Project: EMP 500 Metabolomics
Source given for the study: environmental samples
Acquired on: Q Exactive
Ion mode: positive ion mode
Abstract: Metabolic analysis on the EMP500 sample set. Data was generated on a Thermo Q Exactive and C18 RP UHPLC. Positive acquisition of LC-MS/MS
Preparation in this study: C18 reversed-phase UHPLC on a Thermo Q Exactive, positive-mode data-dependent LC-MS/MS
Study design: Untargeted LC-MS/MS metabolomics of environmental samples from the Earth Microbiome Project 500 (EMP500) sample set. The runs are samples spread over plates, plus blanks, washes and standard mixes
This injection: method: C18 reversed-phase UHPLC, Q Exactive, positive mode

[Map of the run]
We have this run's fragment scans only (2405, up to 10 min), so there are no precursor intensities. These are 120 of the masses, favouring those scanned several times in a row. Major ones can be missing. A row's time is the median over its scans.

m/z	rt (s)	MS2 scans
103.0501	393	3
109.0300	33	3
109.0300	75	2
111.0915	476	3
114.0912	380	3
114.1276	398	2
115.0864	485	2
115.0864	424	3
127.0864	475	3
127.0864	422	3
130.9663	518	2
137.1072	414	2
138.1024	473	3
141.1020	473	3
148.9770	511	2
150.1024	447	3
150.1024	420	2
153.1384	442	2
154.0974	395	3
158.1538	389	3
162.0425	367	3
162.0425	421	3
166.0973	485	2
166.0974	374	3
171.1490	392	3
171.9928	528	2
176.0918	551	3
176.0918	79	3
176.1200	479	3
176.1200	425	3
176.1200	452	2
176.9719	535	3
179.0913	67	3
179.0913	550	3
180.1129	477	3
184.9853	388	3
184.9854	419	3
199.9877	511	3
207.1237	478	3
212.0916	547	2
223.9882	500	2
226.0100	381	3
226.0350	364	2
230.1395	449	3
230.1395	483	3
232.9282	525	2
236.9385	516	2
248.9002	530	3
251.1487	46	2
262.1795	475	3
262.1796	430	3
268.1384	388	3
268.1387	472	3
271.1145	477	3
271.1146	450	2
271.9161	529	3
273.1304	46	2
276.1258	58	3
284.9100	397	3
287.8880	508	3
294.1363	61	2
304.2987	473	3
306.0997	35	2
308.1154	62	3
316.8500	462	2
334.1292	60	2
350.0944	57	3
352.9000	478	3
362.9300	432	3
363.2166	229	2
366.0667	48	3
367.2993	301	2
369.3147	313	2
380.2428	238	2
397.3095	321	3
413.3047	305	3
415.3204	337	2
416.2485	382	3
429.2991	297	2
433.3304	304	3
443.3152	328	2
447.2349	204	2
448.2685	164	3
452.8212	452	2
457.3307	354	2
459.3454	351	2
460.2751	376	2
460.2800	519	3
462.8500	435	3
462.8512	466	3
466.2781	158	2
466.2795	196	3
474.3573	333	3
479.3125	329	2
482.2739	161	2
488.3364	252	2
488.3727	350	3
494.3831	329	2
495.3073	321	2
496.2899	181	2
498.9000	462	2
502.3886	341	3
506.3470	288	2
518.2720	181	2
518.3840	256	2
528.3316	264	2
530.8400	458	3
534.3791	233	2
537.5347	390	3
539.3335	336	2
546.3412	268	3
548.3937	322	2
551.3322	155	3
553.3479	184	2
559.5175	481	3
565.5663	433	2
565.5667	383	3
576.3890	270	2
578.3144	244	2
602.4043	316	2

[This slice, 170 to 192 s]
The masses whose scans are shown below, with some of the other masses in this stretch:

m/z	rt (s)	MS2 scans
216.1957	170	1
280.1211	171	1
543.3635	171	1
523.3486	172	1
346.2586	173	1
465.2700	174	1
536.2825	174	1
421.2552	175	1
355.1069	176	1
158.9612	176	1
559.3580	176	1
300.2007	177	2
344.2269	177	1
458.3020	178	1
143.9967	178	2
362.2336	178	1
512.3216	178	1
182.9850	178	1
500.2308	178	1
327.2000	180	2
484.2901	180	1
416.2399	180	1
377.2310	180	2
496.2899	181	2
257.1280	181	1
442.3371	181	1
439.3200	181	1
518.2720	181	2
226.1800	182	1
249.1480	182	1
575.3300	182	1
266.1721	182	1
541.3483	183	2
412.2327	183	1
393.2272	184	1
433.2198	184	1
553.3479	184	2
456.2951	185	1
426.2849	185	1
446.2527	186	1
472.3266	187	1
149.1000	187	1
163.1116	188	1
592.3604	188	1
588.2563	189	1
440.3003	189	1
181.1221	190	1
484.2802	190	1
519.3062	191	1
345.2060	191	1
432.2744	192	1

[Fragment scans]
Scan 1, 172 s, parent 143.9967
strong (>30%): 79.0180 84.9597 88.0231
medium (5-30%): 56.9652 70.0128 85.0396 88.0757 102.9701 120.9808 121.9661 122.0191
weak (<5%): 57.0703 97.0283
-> Small ions: 79.0180 C5H3O+.

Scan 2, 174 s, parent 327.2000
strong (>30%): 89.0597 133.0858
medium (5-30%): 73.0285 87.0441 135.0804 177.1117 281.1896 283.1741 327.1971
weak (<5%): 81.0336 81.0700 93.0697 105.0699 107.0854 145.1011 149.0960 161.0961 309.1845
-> Likely heptaethylene glycol, OCCOCCOCCOCCOCCOCCOCCO (C14H30O8, [M+H]+). Confidence 0.71. Likely class: Organooxygen compounds.
Peak formulas, by exact mass: 73.0285 C3H5O2+ | 81.0700 C6H9+ | 87.0441 C4H7O2+ | 89.0597 C4H9O2+ (piece *CCOCCO) | 93.0697 C7H9+ | 107.0854 C8H11+ | 133.0858 C6H13O3+ (piece *CCOCCOCCO) | 135.0804 C9H11O+ | 161.0961 C11H13O+ | 177.1117 C8H17O4+ (piece *CCOCCOCCOCCO) | 283.1741 C12H27O7+ loss of C2H4O
Structure candidates for C14H30O8 [M+H]+, most likely first: heptaethylene glycol, OCCOCCOCCOCCOCCOCCOCCO 0.71 | something else 0.29

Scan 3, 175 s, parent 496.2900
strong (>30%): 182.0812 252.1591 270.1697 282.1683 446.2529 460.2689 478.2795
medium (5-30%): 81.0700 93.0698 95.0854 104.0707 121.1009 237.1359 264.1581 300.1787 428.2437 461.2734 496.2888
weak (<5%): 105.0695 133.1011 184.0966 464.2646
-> The ion is C26H42NO8+. Confidence 1.00.
Peak formulas, by exact mass: 81.0700 C6H9+ | 93.0698 C7H9+ | 95.0854 C7H11+ | 104.0707 C4H10NO2+ | 105.0695 C8H9+ | 121.1009 C9H13+ | 133.1011 C10H13+ | 182.0812 C9H12NO3+ | 184.0966 C9H14NO3+ | 237.1359 C13H19NO3+• | 252.1591 C14H22NO3+ | 264.1581 C15H22NO3+ | 270.1697 C14H24NO4+ | 428.2437 C25H34NO5+ | 446.2529 C25H36NO6+ | 460.2689 C26H38NO6+ loss of 2 H2O | 464.2646 C25H38NO7+ loss of CH4O | 478.2795 C26H40NO7+ loss of H2O | 496.2888 C26H42NO8+ (precursor)

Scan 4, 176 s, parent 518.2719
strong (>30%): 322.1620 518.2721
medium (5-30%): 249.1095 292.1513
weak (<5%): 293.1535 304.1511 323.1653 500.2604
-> Ion C26H41NNaO8+, likely [M+Na]+ of C26H41NO8; structure open. Confidence 0.91.
Peak formulas, by exact mass: 249.1095 C12H18NaO4+ | 292.1513 C14H23NNaO4+ | 304.1511 C15H23NNaO4+ | 322.1620 C15H25NNaO5+ | 500.2604 C26H39NNaO7+ loss of H2O | 518.2721 C26H41NNaO8+ (precursor)

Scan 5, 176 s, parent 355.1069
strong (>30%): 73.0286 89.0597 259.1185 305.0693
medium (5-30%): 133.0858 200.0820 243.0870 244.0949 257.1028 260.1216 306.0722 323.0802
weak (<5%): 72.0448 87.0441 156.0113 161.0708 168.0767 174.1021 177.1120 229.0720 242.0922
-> Tentative composition C14H19N4O5S+. Confidence 0.69.
Peak formulas, by exact mass: 73.0286 C3H5O2+ | 89.0597 C4H9O2+ | 133.0858 C6H13O3+ | 156.0113 C6H6NO2S+ | 168.0767 C7H10N3O2+ | 200.0820 C11H10N3O+ | 229.0720 C11H9N4O2+ | 242.0922 C13H12N3O2+ | 243.0870 C12H11N4O2+ | 244.0949 C12H12N4O2+• | 257.1028 C13H13N4O2+ | 259.1185 C13H15N4O2+ loss of CH4O3S | 305.0693 C13H13N4O3S+ | 323.0802 C13H15N4O4S+ loss of CH4O

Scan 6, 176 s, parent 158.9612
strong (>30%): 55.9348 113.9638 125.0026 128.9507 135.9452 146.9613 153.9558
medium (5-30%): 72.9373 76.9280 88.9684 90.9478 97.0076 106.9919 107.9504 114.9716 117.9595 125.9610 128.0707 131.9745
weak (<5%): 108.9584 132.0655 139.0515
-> Likely inorganic or metal-containing ion. Confidence 0.80.

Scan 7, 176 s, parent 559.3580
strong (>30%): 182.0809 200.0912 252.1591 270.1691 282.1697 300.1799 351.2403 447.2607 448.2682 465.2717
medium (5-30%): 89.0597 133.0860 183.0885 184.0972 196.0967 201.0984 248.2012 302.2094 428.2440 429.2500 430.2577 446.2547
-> Tentative composition C28H51N2O9+. Another ion of the same compound would help confirm this. Confidence 0.80.
Peak formulas, by exact mass: 89.0597 C4H9O2+ | 133.0860 C6H13O3+ | 182.0809 C9H12NO3+ | 183.0885 C9H13NO3+• | 184.0972 C9H14NO3+ | 196.0967 C10H14NO3+ | 200.0912 C9H14NO4+ | 248.2012 C16H26NO+ | 252.1591 C14H22NO3+ | 270.1691 C14H24NO4+ | 282.1697 C15H24NO4+ | 300.1799 C15H26NO5+ | 351.2403 C20H33NO4+• | 428.2440 C25H34NO5+ | 429.2500 C22H37O8+ | 430.2577 C25H36NO5+ | 446.2547 C25H36NO6+ | 447.2607 C22H39O9+ | 448.2682 C25H38NO6+ | 465.2717 C25H39NO7+•

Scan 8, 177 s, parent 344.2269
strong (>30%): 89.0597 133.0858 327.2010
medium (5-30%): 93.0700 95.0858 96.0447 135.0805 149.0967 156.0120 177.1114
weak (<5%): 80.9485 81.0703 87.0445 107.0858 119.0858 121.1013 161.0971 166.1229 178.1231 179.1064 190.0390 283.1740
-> Best structure, with high confidence: heptaethylene glycol, OCCOCCOCCOCCOCCOCCOCCO (C14H30O8, [M+NH4]+). Confidence 0.93. Likely class: Organooxygen compounds.
Peak formulas, by exact mass: 89.0597 C4H9O2+ (piece *CCOCCO) | 93.0700 C7H9+ | 95.0858 C7H11+ | 133.0858 C6H13O3+ (piece *CCOCCOCCO) | 135.0805 C9H11O+ | 149.0967 C10H13O+ | 177.1114 C8H17O4+ (piece *CCOCCOCCOCCO) | 327.2010 C14H31O8+ loss of NH3
Structure candidates for C14H30O8 [M+NH4]+, most likely first: heptaethylene glycol, OCCOCCOCCOCCOCCOCCOCCO 0.93 | something else 0.07

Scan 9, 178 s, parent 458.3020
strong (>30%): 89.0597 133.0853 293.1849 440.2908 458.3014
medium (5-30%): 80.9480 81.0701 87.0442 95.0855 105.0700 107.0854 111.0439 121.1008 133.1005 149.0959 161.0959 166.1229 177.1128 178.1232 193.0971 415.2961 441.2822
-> Tentative composition C26H40N3O4+. Another ion of the same compound would help confirm this. Confidence 0.56.
Peak formulas, by exact mass: 81.0701 C6H9+ | 87.0442 C4H7O2+ | 95.0855 C7H11+ | 105.0700 C8H9+ | 107.0854 C8H11+ | 111.0439 C6H7O2+ | 121.1008 C9H13+ | 133.1005 C10H13+ | 149.0959 C10H13O+ | 161.0959 C11H13O+ | 166.1229 C10H16NO+ | 178.1232 C11H16NO+ | 193.0971 C10H13N2O2+ | 293.1849 C16H25N2O3+ | 415.2961 C25H39N2O3+ loss of HNCO | 440.2908 C26H38N3O3+ loss of H2O | 458.3014 C26H40N3O4+ (precursor)

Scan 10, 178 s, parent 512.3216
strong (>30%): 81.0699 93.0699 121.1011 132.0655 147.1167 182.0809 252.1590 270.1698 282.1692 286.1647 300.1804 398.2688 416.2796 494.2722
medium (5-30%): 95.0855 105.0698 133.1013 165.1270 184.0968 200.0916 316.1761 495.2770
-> Tentative composition C27H46NO8+. Confidence 0.80.
Peak formulas, by exact mass: 81.0699 C6H9+ | 93.0699 C7H9+ | 95.0855 C7H11+ | 105.0698 C8H9+ | 121.1011 C9H13+ | 132.0655 C5H10NO3+ | 133.1013 C10H13+ | 147.1167 C11H15+ | 165.1270 C11H17O+ | 182.0809 C9H12NO3+ | 184.0968 C9H14NO3+ | 200.0916 C9H14NO4+ | 252.1590 C14H22NO3+ | 270.1698 C14H24NO4+ | 282.1692 C15H24NO4+ | 286.1647 C14H24NO5+ | 300.1804 C15H26NO5+ | 316.1761 C15H26NO6+ | 398.2688 C25H36NO3+ | 416.2796 C25H38NO4+

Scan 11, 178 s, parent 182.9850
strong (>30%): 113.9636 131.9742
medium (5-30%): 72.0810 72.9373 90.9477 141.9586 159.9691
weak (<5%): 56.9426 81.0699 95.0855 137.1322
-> Likely inorganic or metal-containing ion. Confidence 0.80.

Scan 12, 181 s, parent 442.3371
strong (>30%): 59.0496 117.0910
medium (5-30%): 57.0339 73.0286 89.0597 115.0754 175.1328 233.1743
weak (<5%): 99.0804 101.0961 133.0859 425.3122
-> Likely PPG (7), CC(O)COC(C)COC(C)COC(C)COC(C)COC(C)COC(C)CO (C21H44O8, [M+NH4]+). Confidence 0.85. Likely class: Organooxygen compounds.
Peak formulas, by exact mass: 57.0339 C3H5O+ | 59.0496 C3H7O+ | 73.0286 C3H5O2+ | 89.0597 C4H9O2+ (piece *COC(C)CO) | 115.0754 C6H11O2+ | 117.0910 C6H13O2+ | 133.0859 C6H13O3+ | 175.1328 C9H19O3+ | 233.1743 C12H25O4+
Structure candidates for C21H44O8 [M+NH4]+, most likely first: PPG (7), CC(O)COC(C)COC(C)COC(C)COC(C)COC(C)COC(C)CO 0.85 | CC(O)COCC(C)OCC(C)OCC(C)OCC(C)OCC(C)OCC(C)O 0.03 | something else 0.12

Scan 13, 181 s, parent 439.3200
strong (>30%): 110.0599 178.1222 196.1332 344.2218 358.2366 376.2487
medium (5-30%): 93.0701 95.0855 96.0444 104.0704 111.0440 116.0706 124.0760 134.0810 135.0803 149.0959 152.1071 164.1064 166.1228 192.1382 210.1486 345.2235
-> The ion is C29H43O3+. This scan alone may not settle the call. Much of the strong signal is not assigned to this ion.

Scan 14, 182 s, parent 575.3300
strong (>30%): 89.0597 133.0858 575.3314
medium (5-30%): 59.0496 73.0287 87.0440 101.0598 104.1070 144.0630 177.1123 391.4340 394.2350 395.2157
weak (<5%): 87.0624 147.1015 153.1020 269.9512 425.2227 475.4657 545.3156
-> Small ions: 147.1015 C7H15O3+, 133.0858 C6H13O3+, 104.1070 C5H14NO+, 101.0598 C5H9O2+, 89.0597 C4H9O2+, 87.0440 C4H7O2+, 73.0287 C3H5O2+, 59.0496 C3H7O+. Tentative formulas, best first: C29H48N2NaO8+ 0.28.

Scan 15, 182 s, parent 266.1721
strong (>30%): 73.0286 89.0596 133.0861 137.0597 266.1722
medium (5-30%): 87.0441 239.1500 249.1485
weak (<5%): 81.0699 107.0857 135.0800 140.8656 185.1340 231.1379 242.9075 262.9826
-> Small ions: 133.0861 C6H13O3+, 89.0596 C4H9O2+, 87.0441 C4H7O2+, 81.0699 C6H9+, 73.0286 C3H5O2+. Tentative formulas, best first: C13H25NNaO3+ 0.18.

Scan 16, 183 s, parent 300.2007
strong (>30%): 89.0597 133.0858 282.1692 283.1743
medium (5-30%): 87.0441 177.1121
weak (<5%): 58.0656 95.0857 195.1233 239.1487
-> Best structure, with high confidence: Hexaethylene glycol, OCCOCCOCCOCCOCCOCCO (C12H26O7, [M+NH4]+). Confidence 0.92. Likely class: Organooxygen compounds.
Peak formulas, by exact mass: 87.0441 C4H7O2+ | 89.0597 C4H9O2+ (piece *CCOCCO) | 133.0858 C6H13O3+ (piece *CCOCCOCCO) | 283.1743 C12H27O7+ loss of NH3
Structure candidates for C12H26O7 [M+NH4]+, most likely first: Hexaethylene glycol, OCCOCCOCCOCCOCCOCCO 0.92 | something else 0.08

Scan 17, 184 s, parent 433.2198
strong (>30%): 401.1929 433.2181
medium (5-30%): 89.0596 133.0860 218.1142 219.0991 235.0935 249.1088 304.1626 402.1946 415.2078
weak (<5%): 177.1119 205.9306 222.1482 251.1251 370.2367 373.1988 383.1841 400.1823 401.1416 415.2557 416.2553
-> Ion C22H34NaO7+, likely [M+Na]+ of C22H34O7; structure open. Confidence 0.75.
Peak formulas, by exact mass: 89.0596 C4H9O2+ | 133.0860 C6H13O3+ | 177.1119 C8H17O4+ | 219.0991 C11H16NaO3+ | 235.0935 C11H16NaO4+ | 249.1088 C12H18NaO4+ | 251.1251 C12H20NaO4+ | 373.1988 C20H30NaO5+ loss of C2H4O2 | 401.1929 C21H30NaO6+ loss of CH4O | 415.2078 C22H32NaO6+ loss of H2O | 433.2181 C22H34NaO7+ (precursor)

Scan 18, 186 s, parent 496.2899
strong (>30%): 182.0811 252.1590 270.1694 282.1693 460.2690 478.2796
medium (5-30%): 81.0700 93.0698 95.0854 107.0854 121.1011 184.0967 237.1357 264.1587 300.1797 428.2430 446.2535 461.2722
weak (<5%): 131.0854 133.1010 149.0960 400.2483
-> Appears at about the same time as scan 4, and together they fit one molecule, C26H41NO8, as [M+Na]+ there and [M+H]+ here. That would make the ion C26H42NO8+.
Peak formulas, by exact mass: 81.0700 C6H9+ | 93.0698 C7H9+ | 95.0854 C7H11+ | 107.0854 C8H11+ | 121.1011 C9H13+ | 131.0854 C10H11+ | 133.1010 C10H13+ | 149.0960 C10H13O+ | 182.0811 C9H12NO3+ | 184.0967 C9H14NO3+ | 237.1357 C13H19NO3+• | 252.1590 C14H22NO3+ | 264.1587 C15H22NO3+ | 270.1694 C14H24NO4+ | 282.1693 C15H24NO4+ | 300.1797 C15H26NO5+ | 400.2483 C24H34NO4+ | 428.2430 C25H34NO5+ | 446.2535 C25H36NO6+ | 460.2690 C26H38NO6+ loss of 2 H2O | 478.2796 C26H40NO7+ loss of H2O

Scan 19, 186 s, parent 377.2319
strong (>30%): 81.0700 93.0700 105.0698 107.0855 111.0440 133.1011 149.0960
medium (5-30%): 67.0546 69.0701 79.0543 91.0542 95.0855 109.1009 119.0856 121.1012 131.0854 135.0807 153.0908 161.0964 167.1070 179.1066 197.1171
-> The ion is C22H33O5+. Confidence 1.00.
Peak formulas, by exact mass: 67.0546 C5H7+ | 69.0701 C5H9+ | 79.0543 C6H7+ | 81.0700 C6H9+ | 91.0542 C7H7+ | 93.0700 C7H9+ | 95.0855 C7H11+ | 105.0698 C8H9+ | 107.0855 C8H11+ | 109.1009 C8H13+ | 111.0440 C6H7O2+ | 119.0856 C9H11+ | 121.1012 C9H13+ | 131.0854 C10H11+ | 133.1011 C10H13+ | 135.0807 C9H11O+ | 149.0960 C10H13O+ | 153.0908 C9H13O2+ | 161.0964 C11H13O+ | 167.1070 C10H15O2+ | 179.1066 C11H15O2+ | 197.1171 C11H17O3+

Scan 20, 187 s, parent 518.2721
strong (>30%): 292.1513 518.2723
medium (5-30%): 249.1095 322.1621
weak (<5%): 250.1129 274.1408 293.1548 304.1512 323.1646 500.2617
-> Ion C26H41NNaO8+, likely [M+Na]+ of C26H41NO8; structure open. Confidence 0.91.
Peak formulas, by exact mass: 249.1095 C12H18NaO4+ | 292.1513 C14H23NNaO4+ | 304.1512 C15H23NNaO4+ | 322.1621 C15H25NNaO5+ | 500.2617 C26H39NNaO7+ loss of H2O | 518.2723 C26H41NNaO8+ (precursor)

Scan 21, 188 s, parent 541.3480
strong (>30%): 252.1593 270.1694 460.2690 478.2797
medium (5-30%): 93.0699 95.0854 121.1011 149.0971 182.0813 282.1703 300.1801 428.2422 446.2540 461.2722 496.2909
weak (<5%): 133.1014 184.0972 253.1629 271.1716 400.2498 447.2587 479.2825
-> Tentative composition C28H49N2O8+. Confidence 0.84.
Peak formulas, by exact mass: 93.0699 C7H9+ | 95.0854 C7H11+ | 121.1011 C9H13+ | 182.0813 C9H12NO3+ | 252.1593 C14H22NO3+ | 270.1694 C14H24NO4+ | 282.1703 C15H24NO4+ | 300.1801 C15H26NO5+ | 428.2422 C25H34NO5+ | 446.2540 C25H36NO6+ | 460.2690 C26H38NO6+ | 478.2797 C26H40NO7+ | 496.2909 C26H42NO8+ loss of C2H7N

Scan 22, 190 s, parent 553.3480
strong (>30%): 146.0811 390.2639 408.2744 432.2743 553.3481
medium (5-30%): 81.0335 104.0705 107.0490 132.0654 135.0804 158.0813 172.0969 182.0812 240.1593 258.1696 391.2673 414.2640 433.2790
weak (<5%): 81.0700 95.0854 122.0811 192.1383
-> Tentative composition C29H49N2O8+. Confidence 0.65.
Peak formulas, by exact mass: 81.0335 C5H5O+ | 81.0700 C6H9+ | 104.0705 C4H10NO2+ | 107.0490 C7H7O+ | 122.0811 C4H12NO3+ | 132.0654 C5H10NO3+ | 135.0804 C9H11O+ | 146.0811 C6H12NO3+ | 158.0813 C7H12NO3+ | 172.0969 C8H14NO3+ | 182.0812 C9H12NO3+ | 192.1383 C12H18NO+ | 240.1593 C13H22NO3+ | 258.1696 C13H24NO4+ | 390.2639 C23H36NO4+ | 408.2744 C23H38NO5+ | 432.2743 C25H38NO5+ | 553.3481 C29H49N2O8+ (precursor)

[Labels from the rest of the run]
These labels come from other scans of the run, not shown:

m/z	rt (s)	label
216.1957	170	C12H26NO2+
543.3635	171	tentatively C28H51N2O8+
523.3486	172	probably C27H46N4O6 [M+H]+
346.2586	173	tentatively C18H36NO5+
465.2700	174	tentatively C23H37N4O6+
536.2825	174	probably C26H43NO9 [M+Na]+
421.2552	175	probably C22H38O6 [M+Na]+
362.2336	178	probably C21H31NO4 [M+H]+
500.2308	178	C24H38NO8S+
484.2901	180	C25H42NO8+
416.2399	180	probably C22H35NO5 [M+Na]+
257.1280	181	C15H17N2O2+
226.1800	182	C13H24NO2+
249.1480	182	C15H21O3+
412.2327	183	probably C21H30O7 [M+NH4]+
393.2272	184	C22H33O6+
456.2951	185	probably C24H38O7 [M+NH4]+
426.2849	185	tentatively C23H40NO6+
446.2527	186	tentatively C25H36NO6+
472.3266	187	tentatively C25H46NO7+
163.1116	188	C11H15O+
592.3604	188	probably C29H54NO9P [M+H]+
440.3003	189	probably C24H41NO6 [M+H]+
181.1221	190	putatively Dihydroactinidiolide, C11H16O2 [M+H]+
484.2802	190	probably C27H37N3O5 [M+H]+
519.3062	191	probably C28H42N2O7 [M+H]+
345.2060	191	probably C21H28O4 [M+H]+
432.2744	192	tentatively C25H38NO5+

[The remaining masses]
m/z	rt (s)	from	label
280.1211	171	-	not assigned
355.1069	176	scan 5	tentatively C14H19N4O5S+
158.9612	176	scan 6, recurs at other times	probably an inorganic or metal-containing ion (perhaps background, or a peak's tail)
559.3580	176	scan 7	tentatively C28H51N2O9+
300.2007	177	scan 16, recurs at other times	Hexaethylene glycol, C12H26O7 [M+NH4]+, usually a lab contaminant (perhaps background, or a peak's tail)
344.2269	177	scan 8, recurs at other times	heptaethylene glycol, C14H30O8 [M+NH4]+, usually a lab contaminant (perhaps background, or a peak's tail)
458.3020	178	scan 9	tentatively C26H40N3O4+
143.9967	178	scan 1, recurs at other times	not assigned (perhaps background, or a peak's tail)
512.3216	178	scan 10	tentatively C27H46NO8+
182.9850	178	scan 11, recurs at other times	probably an inorganic or metal-containing ion (perhaps background, or a peak's tail)
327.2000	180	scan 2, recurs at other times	likely heptaethylene glycol, C14H30O8 [M+H]+, usually a lab contaminant (perhaps background, or a peak's tail)
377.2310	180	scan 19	C22H33O5+
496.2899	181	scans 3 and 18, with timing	probably [M+H]+ of the molecule that gives 518.2720 (C26H41NO8)
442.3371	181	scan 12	likely PPG (7), C21H44O8 [M+NH4]+, usually a lab contaminant
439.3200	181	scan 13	probably C29H43O3+ (the spectrum may be mixed)
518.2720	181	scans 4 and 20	probably C26H41NO8 [M+Na]+
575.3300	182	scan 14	not assigned
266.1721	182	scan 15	not assigned
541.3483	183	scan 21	tentatively C28H49N2O8+
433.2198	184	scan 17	probably C22H34O7 [M+Na]+
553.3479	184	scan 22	tentatively C29H49N2O8+
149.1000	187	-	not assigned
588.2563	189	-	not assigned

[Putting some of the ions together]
- At 181 s, 2 masses probably come from one molecule, C26H41NO8: 518.2720 [M+Na]+ and 496.2899 [M+H]+.